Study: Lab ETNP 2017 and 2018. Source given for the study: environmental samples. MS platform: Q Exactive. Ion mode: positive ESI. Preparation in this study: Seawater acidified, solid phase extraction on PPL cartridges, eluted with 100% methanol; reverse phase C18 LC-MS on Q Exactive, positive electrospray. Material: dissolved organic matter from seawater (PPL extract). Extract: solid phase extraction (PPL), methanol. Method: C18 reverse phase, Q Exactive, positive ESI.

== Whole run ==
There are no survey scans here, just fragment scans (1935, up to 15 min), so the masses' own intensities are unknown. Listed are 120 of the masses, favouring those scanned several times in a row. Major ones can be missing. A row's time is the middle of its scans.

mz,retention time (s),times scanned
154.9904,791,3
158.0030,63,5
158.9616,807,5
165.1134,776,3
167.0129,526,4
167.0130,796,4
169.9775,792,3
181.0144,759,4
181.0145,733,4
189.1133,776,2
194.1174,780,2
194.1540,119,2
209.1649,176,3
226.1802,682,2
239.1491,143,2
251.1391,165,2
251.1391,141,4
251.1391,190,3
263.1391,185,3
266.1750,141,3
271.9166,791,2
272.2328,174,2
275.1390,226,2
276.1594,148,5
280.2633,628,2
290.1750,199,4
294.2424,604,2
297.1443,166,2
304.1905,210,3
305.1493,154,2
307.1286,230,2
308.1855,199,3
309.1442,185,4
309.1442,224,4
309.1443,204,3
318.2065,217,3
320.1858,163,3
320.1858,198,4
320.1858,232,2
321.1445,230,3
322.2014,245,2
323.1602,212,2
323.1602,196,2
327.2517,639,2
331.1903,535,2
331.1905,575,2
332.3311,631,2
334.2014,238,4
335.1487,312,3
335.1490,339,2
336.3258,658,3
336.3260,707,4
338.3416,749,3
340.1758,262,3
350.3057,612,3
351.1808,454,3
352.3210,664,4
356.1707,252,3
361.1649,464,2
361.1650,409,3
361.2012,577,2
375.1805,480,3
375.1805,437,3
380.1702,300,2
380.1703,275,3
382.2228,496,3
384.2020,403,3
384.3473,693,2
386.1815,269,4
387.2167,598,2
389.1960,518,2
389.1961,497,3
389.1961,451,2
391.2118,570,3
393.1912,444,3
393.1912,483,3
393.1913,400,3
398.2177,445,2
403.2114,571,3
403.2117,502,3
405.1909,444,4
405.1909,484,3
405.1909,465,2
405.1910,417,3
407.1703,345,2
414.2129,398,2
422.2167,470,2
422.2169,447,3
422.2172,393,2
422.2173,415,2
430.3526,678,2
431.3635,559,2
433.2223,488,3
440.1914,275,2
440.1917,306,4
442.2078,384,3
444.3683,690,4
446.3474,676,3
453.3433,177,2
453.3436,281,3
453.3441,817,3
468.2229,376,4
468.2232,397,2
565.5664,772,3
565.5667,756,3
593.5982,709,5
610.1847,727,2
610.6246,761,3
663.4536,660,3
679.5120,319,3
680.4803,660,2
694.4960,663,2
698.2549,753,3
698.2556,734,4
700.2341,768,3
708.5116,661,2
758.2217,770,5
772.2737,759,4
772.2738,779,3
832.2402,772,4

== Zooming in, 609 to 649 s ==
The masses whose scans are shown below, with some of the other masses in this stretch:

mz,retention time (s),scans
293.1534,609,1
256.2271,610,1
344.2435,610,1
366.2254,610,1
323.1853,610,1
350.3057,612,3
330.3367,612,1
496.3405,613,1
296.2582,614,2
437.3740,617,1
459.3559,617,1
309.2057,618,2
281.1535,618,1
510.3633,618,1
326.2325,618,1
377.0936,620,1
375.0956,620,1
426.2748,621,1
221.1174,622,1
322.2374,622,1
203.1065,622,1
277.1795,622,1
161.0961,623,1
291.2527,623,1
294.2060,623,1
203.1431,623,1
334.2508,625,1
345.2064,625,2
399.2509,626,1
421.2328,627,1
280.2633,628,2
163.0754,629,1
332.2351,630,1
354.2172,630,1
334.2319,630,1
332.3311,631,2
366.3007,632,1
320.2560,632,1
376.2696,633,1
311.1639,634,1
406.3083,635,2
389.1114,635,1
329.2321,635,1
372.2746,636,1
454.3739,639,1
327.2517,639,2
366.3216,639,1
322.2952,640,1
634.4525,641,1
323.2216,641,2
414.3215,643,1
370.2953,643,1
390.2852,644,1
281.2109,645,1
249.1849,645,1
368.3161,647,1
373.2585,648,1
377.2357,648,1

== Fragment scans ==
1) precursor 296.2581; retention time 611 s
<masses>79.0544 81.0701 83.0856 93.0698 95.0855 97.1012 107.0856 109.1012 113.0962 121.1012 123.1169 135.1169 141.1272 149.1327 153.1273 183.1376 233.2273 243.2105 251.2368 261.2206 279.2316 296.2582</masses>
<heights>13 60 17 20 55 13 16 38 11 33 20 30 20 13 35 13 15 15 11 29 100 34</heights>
The ion is C18H34NO2+.
Peak assignments: 79.0544 C6H7+ | 81.0701 C6H9+ | 83.0856 C6H11+ | 93.0698 C7H9+ | 95.0855 C7H11+ | 97.1012 C7H13+ (loss of C11H21NO2) | 107.0856 C8H11+ (loss of C10H23NO2) | 109.1012 C8H13+ (loss of C10H21NO2) | 113.0962 C7H13O+ (loss of C11H21NO) | 121.1012 C9H13+ (loss of C9H21NO2) | 123.1169 C9H15+ (loss of C9H19NO2) | 135.1169 C10H15+ (loss of C8H19NO2) | 141.1272 C9H17O+ (loss of C9H17NO) | 149.1327 C11H17+ (loss of C7H17NO2) | 153.1273 C10H17O+ (loss of C8H17NO) | 183.1376 C11H19O2+ (loss of C7H15N) | 233.2273 C17H29+ (loss of CH5NO2) | 243.2105 C18H27+ (loss of 2 H2O + NH3) | 251.2368 C17H31O+ (loss of CH3NO) | 261.2206 C18H29O+ (loss of H2O + NH3) | 279.2316 C18H31O2+ (loss of NH3) | 296.2582 C18H34NO2+ precursor

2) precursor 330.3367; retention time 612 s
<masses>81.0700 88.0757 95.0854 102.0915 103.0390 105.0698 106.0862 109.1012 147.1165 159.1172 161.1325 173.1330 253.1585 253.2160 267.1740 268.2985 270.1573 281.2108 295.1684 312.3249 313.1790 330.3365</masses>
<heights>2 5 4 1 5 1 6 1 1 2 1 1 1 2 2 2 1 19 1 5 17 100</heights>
Tentative composition C20H44NO2+.

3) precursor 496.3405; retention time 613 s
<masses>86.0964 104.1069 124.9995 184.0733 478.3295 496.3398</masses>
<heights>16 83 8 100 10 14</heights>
Fragments are those of a lysophosphatidylcholine. Mass fits LPC 16:0, C24H50NO7P, as [M+H]+. The spectrum gives chain length, not branching or attachment site.
Peak assignments: 86.0964 C5H12N+ | 104.1069 C5H14NO+ | 124.9995 C2H6O4P+ | 184.0733 C5H15NO4P+ | 478.3295 C24H49NO6P+ (loss of H2O) | 496.3398 C24H51NO7P+ precursor

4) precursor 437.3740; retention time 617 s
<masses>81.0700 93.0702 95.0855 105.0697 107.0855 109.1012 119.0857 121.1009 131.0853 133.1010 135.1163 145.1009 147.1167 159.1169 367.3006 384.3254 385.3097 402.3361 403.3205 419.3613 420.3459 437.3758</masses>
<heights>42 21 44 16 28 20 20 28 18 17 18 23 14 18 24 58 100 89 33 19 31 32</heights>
Precursor loses NH3 to 420.3459, H2O + NH3 to 402.3361. Candidate ion formulas, none certain: C26H49N2O3+, score 0.96. The first would be C26H48N2O3 as [M+H]+. Under C26H49N2O3+: fragment formulas: 420.3459 C26H46NO3+, 419.3613 C26H47N2O2+, 402.3361 C26H44NO2+, 384.3254 C26H42NO+, 159.1169 C12H15+, 147.1167 C11H15+, 145.1009 C11H13+, 135.1163 C10H15+, 133.1010 C10H13+, 131.0853 C10H11+, 121.1009 C9H13+, 119.0857 C9H11+, 109.1012 C8H13+, 107.0855 C8H11+, 105.0697 C8H9+, 95.0855 C7H11+, 93.0702 C7H9+, 81.0700 C6H9+. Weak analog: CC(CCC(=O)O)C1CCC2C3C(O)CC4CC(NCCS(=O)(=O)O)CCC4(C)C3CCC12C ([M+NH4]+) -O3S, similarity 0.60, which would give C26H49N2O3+.

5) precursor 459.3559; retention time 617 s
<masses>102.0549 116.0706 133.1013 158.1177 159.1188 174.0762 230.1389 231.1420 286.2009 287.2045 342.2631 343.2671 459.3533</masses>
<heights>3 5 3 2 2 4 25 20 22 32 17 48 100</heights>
By mass alone: 133.1013 C10H13+, 116.0706 C5H10NO2+, 102.0549 C4H8NO2+.

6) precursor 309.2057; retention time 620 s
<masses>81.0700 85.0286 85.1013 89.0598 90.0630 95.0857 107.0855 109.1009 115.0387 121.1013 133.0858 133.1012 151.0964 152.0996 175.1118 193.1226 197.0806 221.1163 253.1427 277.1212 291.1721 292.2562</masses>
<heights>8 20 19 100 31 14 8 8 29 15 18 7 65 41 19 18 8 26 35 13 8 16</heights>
C18H29O4+; most likely C18H28O4 as [M+H]+. No structure assigned.
Peak assignments: 81.0700 C6H9+ | 85.0286 C4H5O2+ | 85.1013 C6H13+ | 95.0857 C7H11+ | 107.0855 C8H11+ | 109.1009 C8H13+ | 115.0387 C5H7O3+ (loss of C13H22O) | 121.1013 C9H13+ (loss of C9H16O4) | 133.1012 C10H13+ (loss of C8H16O4) | 151.0964 C6H15O4+ (loss of C12H14) | 175.1118 C12H15O+ (loss of C6H14O3) | 193.1226 C12H17O2+ (loss of C6H12O2) | 197.0806 C10H13O4+ (loss of C8H16) | 221.1163 C13H17O3+ (loss of C5H12O) | 253.1427 C14H21O4+ (loss of C4H8)

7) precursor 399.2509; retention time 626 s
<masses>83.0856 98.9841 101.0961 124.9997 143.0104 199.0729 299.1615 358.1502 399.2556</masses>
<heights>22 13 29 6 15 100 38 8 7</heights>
[M+H]+, C18H39O7P, CCCCOCCOP(=O)(OCCOCCCC)OCCOCCCC, Tri(butoxyethyl)phosphate [level 2].
Peak assignments: 83.0856 C6H11+ | 98.9841 H4O4P+ | 101.0961 C6H13O+ from *CCOCCCC | 124.9997 C2H6O4P+ | 143.0104 C2H8O5P+ | 199.0729 C6H16O5P+ | 299.1615 C12H28O6P+ from *OP(=O)(OCCOCCCC)OCCOCCCC

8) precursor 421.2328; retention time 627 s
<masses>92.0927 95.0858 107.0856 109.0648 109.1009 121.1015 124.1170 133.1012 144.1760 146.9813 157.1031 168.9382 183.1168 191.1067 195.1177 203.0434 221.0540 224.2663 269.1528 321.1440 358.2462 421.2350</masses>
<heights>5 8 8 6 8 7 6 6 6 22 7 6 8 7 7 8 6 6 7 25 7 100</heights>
Comes out with scan 7, and together they fit one molecule, C18H39O7P, as [M+H]+ there and [M+Na]+ here. [M+Na]+ of C18H39O7P, probably Tri(butoxyethyl)phosphate, CCCCOCCOP(=O)(OCCOCCCC)OCCOCCCC.
Peak assignments: 95.0858 C7H11+ | 107.0856 C8H11+ | 109.0648 C7H9O+ | 109.1009 C8H13+ | 121.1015 C9H13+ | 133.1012 C10H13+ | 146.9813 C2H5NaO4P+ | 183.1168 C14H15+ | 191.1067 C12H15O2+ | 195.1177 C15H15+ | 203.0434 C6H13NaO4P+ | 221.0540 C6H15NaO5P+ | 321.1440 C12H27NaO6P+ (loss of C6H12O) | 421.2350 C18H39NaO7P+ precursor
Structure candidates for C18H39O7P [M+Na]+, most likely first: Tri(butoxyethyl)phosphate, CCCCOCCOP(=O)(OCCOCCCC)OCCOCCCC, p=93% | not listed, p=7%

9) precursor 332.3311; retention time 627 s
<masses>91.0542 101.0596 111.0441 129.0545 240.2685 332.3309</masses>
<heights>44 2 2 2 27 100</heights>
[M]+ of C23H42N: Benzyl-dimethyl-tetradecylammonium, CCCCCCCCCCCCCC[N+](C)(C)Cc1ccccc1, or an isomer much like it.
Peak assignments: 91.0542 C7H7+ | 240.2685 C16H34N+ (loss of C7H8) | 332.3309 C23H42N+ precursor

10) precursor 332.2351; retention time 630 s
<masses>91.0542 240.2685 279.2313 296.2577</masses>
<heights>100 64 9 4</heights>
By mass alone: 91.0542 C7H7+. Candidate ion formulas, none certain: C17H35NO3P+, score 0.18.

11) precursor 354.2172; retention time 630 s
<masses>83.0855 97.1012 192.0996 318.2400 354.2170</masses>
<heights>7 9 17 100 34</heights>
Precursor loses HCl to 318.2400. By mass alone: 97.1012 C7H13+, 83.0855 C6H11+.

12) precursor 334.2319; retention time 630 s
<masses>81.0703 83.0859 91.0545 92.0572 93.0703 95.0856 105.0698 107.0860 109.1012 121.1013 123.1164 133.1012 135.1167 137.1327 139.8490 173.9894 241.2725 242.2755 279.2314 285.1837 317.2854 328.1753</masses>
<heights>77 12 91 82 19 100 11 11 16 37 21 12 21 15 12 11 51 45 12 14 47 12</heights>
By mass alone: 137.1327 C10H17+, 135.1167 C10H15+, 133.1012 C10H13+, 123.1164 C9H15+, 121.1013 C9H13+, 109.1012 C8H13+, 107.0860 C8H11+, 105.0698 C8H9+, 95.0856 C7H11+, 93.0703 C7H9+, 91.0545 C7H7+, 83.0859 C6H11+, 81.0703 C6H9+.

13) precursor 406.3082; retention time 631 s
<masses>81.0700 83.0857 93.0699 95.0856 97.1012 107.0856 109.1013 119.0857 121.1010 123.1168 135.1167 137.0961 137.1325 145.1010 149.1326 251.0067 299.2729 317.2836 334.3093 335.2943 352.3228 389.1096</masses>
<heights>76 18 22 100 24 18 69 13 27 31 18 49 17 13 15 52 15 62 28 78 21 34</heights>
By mass alone: 149.1326 C11H17+, 145.1010 C11H13+, 137.1325 C10H17+, 137.0961 C9H13O+, 135.1167 C10H15+, 123.1168 C9H15+, 121.1010 C9H13+, 119.0857 C9H11+, 109.1013 C8H13+, 107.0856 C8H11+, 97.1012 C7H13+, 95.0856 C7H11+, 93.0699 C7H9+, 83.0857 C6H11+, 81.0700 C6H9+. Candidate ion formulas, none certain: C21H45NO4P+, score 0.20.

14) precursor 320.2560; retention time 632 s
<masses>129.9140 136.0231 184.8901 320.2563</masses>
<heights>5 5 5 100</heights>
The ion is C18H35NNaO2+. This ion alone may not settle the call.

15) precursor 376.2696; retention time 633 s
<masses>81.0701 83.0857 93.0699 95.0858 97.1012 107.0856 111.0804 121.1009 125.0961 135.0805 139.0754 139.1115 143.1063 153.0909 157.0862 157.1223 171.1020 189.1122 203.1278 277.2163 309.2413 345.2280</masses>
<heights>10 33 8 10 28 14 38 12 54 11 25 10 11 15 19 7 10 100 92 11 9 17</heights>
C19H38NO6+; most likely C19H34O6 as [M+NH4]+. No structure assigned.
Peak assignments: 81.0701 C6H9+ | 83.0857 C6H11+ | 93.0699 C7H9+ | 95.0858 C7H11+ | 97.1012 C7H13+ | 107.0856 C8H11+ | 111.0804 C7H11O+ | 121.1009 C9H13+ | 125.0961 C8H13O+ | 135.0805 C9H11O+ | 139.0754 C8H11O2+ | 139.1115 C9H15O+ | 143.1063 C8H15O2+ | 153.0909 C9H13O2+ | 157.0862 C8H13O3+ | 157.1223 C9H17O2+ | 171.1020 C9H15O3+ | 189.1122 C9H17O4+ (loss of C10H21NO2) | 203.1278 C10H19O4+ (loss of C9H19NO2) | 277.2163 C18H29O2+ | 345.2280 C18H33O6+ (loss of CH5N)

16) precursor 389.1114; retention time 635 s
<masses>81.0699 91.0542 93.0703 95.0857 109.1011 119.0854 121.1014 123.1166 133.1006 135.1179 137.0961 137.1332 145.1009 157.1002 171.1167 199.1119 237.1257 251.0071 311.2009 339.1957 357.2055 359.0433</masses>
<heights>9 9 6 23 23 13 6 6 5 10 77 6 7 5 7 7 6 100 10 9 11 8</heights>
By mass alone: 171.1167 C13H15+, 145.1009 C11H13+, 137.1332 C10H17+, 137.0961 C9H13O+, 133.1006 C10H13+, 123.1166 C9H15+, 121.1014 C9H13+, 119.0854 C9H11+, 109.1011 C8H13+, 95.0857 C7H11+, 93.0703 C7H9+, 91.0542 C7H7+, 81.0699 C6H9+. Candidate ion formulas, none certain: C16H22ClN2O7+, score 0.12.

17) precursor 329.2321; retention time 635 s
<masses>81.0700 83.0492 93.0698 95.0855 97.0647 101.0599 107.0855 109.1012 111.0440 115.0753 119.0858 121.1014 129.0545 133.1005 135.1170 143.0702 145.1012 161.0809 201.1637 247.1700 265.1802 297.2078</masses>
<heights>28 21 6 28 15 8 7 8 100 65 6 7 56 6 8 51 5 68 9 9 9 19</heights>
C18H33O5+; most likely C18H32O5 as [M+H]+. No structure assigned.
Peak assignments: 81.0700 C6H9+ | 83.0492 C5H7O+ | 93.0698 C7H9+ | 95.0855 C7H11+ | 97.0647 C6H9O+ | 101.0599 C5H9O2+ | 107.0855 C8H11+ | 109.1012 C8H13+ | 111.0440 C6H7O2+ | 115.0753 C6H11O2+ | 119.0858 C9H11+ | 121.1014 C9H13+ | 129.0545 C6H9O3+ | 133.1005 C10H13+ | 135.1170 C10H15+ (loss of C8H18O5) | 143.0702 C7H11O3+ (loss of C11H22O2) | 145.1012 C11H13+ | 161.0809 C7H13O4+ (loss of C11H20O) | 201.1637 C15H21+ | 247.1700 C16H23O2+ | 265.1802 C16H25O3+

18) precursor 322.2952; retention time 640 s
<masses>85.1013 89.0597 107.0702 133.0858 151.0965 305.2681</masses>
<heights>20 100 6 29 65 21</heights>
[M+NH4]+ of C17H36O4; a weak lead is 2-[2-(2-undecoxyethoxy)ethoxy]ethanol, CCCCCCCCCCCOCCOCCOCCO or something close to it.
Peak assignments: 85.1013 C6H13+ | 107.0702 C4H11O3+ | 151.0965 C6H15O4+ (loss of C11H25N) | 305.2681 C17H37O4+ (loss of NH3)

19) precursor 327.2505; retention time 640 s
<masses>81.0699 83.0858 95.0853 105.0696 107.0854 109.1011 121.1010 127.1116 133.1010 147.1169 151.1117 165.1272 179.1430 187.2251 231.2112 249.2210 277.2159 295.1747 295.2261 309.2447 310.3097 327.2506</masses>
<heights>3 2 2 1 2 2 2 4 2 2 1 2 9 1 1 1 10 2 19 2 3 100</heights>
Comes out with scan 18, and together they fit one molecule, C17H36O4, as [M+NH4]+ there and [M+Na]+ here. That would make the ion C17H36NaO4+.

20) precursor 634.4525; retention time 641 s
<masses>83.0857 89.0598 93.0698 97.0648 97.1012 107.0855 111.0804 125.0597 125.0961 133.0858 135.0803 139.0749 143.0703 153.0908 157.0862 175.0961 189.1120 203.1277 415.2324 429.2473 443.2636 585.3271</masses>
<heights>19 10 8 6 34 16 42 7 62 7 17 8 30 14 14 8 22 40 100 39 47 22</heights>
C33H64NO10+; most likely C33H60O10 as [M+NH4]+. No structure assigned.
Peak assignments: 83.0857 C6H11+ | 89.0598 C4H9O2+ | 93.0698 C7H9+ | 97.0648 C6H9O+ | 97.1012 C7H13+ | 107.0855 C8H11+ | 111.0804 C7H11O+ | 125.0597 C7H9O2+ | 125.0961 C8H13O+ | 133.0858 C6H13O3+ | 135.0803 C9H11O+ | 139.0749 C8H11O2+ | 143.0703 C7H11O3+ | 153.0908 C9H13O2+ | 157.0862 C8H13O3+ | 175.0961 C8H15O4+ | 189.1120 C9H17O4+ | 203.1277 C10H19O4+

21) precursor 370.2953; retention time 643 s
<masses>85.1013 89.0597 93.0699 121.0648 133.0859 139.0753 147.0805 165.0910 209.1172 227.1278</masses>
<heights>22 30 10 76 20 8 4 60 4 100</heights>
C21H40NO4+; most likely C21H36O4 as [M+NH4]+. No structure assigned.
Peak assignments: 85.1013 C6H13+ | 93.0699 C7H9+ | 121.0648 C8H9O+ | 139.0753 C8H11O2+ | 147.0805 C10H11O+ | 165.0910 C10H13O2+ | 227.1278 C12H19O4+ (loss of C9H21N)
Structure candidates for C21H36O4 [M+NH4]+, most likely first: CCCCCCC(C)(C)c1ccc(OCCOCCOCCO)cc1, p=29% | not listed, p=71%

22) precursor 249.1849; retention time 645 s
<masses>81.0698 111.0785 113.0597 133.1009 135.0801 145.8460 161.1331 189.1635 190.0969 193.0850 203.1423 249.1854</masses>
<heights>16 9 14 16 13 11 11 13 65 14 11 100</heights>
The ion is C16H25O2+. This scan alone may not settle the call.

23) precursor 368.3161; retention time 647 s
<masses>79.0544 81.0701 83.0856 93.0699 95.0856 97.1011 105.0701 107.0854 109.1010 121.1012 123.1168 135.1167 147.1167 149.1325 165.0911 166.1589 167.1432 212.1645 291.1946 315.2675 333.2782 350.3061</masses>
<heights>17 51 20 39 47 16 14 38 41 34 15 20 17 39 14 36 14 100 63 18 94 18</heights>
A weak lead: FA 20:1 amide of glycine, C22H41NO3, [M+H]+.
Peak assignments: 79.0544 C6H7+ | 81.0701 C6H9+ | 83.0856 C6H11+ | 93.0699 C7H9+ | 95.0856 C7H11+ | 97.1011 C7H13+ | 105.0701 C8H9+ | 107.0854 C8H11+ | 109.1010 C8H13+ | 121.1012 C9H13+ | 123.1168 C9H15+ | 135.1167 C10H15+ | 147.1167 C11H15+ | 149.1325 C11H17+ | 165.0911 C10H13O2+ | 166.1589 C11H20N+ | 167.1432 C11H19O+ | 212.1645 C12H22NO2+ (loss of C10H20O) | 315.2675 C22H35O+ (loss of 2 H2O + NH3) | 333.2782 C22H37O2+ (loss of H2O + NH3) | 350.3061 C22H40NO2+ (loss of H2O)

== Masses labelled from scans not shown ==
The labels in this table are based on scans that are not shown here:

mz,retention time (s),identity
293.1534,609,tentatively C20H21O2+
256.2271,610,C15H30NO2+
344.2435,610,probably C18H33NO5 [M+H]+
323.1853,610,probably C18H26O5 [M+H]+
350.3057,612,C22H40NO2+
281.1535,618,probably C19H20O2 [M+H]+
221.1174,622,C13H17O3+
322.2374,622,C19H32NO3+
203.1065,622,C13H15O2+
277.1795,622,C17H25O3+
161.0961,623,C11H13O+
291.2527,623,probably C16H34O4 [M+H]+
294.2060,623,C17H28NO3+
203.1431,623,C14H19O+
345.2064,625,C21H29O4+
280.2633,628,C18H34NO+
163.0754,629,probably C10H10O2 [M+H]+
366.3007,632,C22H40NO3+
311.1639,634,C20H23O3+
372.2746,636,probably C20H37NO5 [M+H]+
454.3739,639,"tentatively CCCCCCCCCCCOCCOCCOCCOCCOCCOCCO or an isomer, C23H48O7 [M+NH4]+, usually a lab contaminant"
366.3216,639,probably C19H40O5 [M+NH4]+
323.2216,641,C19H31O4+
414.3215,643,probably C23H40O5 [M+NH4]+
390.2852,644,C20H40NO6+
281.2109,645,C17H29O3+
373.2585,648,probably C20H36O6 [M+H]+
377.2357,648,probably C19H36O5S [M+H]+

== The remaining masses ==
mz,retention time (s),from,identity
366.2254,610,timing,probably [M+Na]+ of the molecule that gives 344.2435 (C18H33NO5)
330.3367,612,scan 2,tentatively C20H44NO2+
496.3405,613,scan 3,"LPC 16:0, C24H50NO7P [M+H]+"
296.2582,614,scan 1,C18H34NO2+
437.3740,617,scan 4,unknown
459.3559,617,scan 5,unknown
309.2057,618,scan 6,probably C18H28O4 [M+H]+
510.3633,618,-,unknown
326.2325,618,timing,probably [M+NH4]+ of the molecule that gives 309.2057 (C18H28O4)
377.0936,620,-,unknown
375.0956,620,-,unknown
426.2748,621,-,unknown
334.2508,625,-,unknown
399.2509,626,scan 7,"putatively Tri(butoxyethyl)phosphate, C18H39O7P [M+H]+, usually a lab contaminant"
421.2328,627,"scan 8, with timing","probably [M+Na]+ of the molecule that gives 399.2509 (putatively Tri(butoxyethyl)phosphate), usually a lab contaminant"
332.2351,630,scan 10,unknown
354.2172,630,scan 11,unknown
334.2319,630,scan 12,unknown
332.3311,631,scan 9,"Benzyl-dimethyl-tetradecylammonium or an isomer, C23H42N [M]+, usually a lab contaminant"
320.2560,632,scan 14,probably C18H35NNaO2+
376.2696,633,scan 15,probably C19H34O6 [M+NH4]+
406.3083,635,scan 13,unknown
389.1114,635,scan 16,unknown
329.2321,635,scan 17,probably C18H32O5 [M+H]+
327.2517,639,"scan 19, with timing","probably [M+Na]+ of the molecule that gives 322.2952 (tentatively 2-[2-(2-undecoxyethoxy)ethoxy]ethanol or an isomer), usually a lab contaminant"
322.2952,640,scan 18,"tentatively 2-[2-(2-undecoxyethoxy)ethoxy]ethanol or an isomer, C17H36O4 [M+NH4]+, usually a lab contaminant"
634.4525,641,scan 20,probably C33H60O10 [M+NH4]+
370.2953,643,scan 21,probably C21H36O4 [M+NH4]+
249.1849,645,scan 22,probably C16H25O2+
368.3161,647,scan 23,"tentatively FA 20:1 amide of glycine, C22H41NO3 [M+H]+"

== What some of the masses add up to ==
- At 610 s, 2 masses probably come from one molecule, C18H33NO5: 344.2435 [M+H]+ and 366.2254 [M+Na]+.
- At 618 s, 2 masses probably come from one molecule, C18H28O4: 309.2057 [M+H]+ and 326.2325 [M+NH4]+.
- At 626 s, 2 masses probably come from one molecule, putatively Tri(butoxyethyl)phosphate (C18H39O7P), usually a lab contaminant: 399.2509 [M+H]+ and 421.2328 [M+Na]+.
- At 640 s, 2 masses probably come from one molecule, tentatively 2-[2-(2-undecoxyethoxy)ethoxy]ethanol or an isomer (C17H36O4), usually a lab contaminant: 322.2952 [M+NH4]+ and 327.2517 [M+Na]+.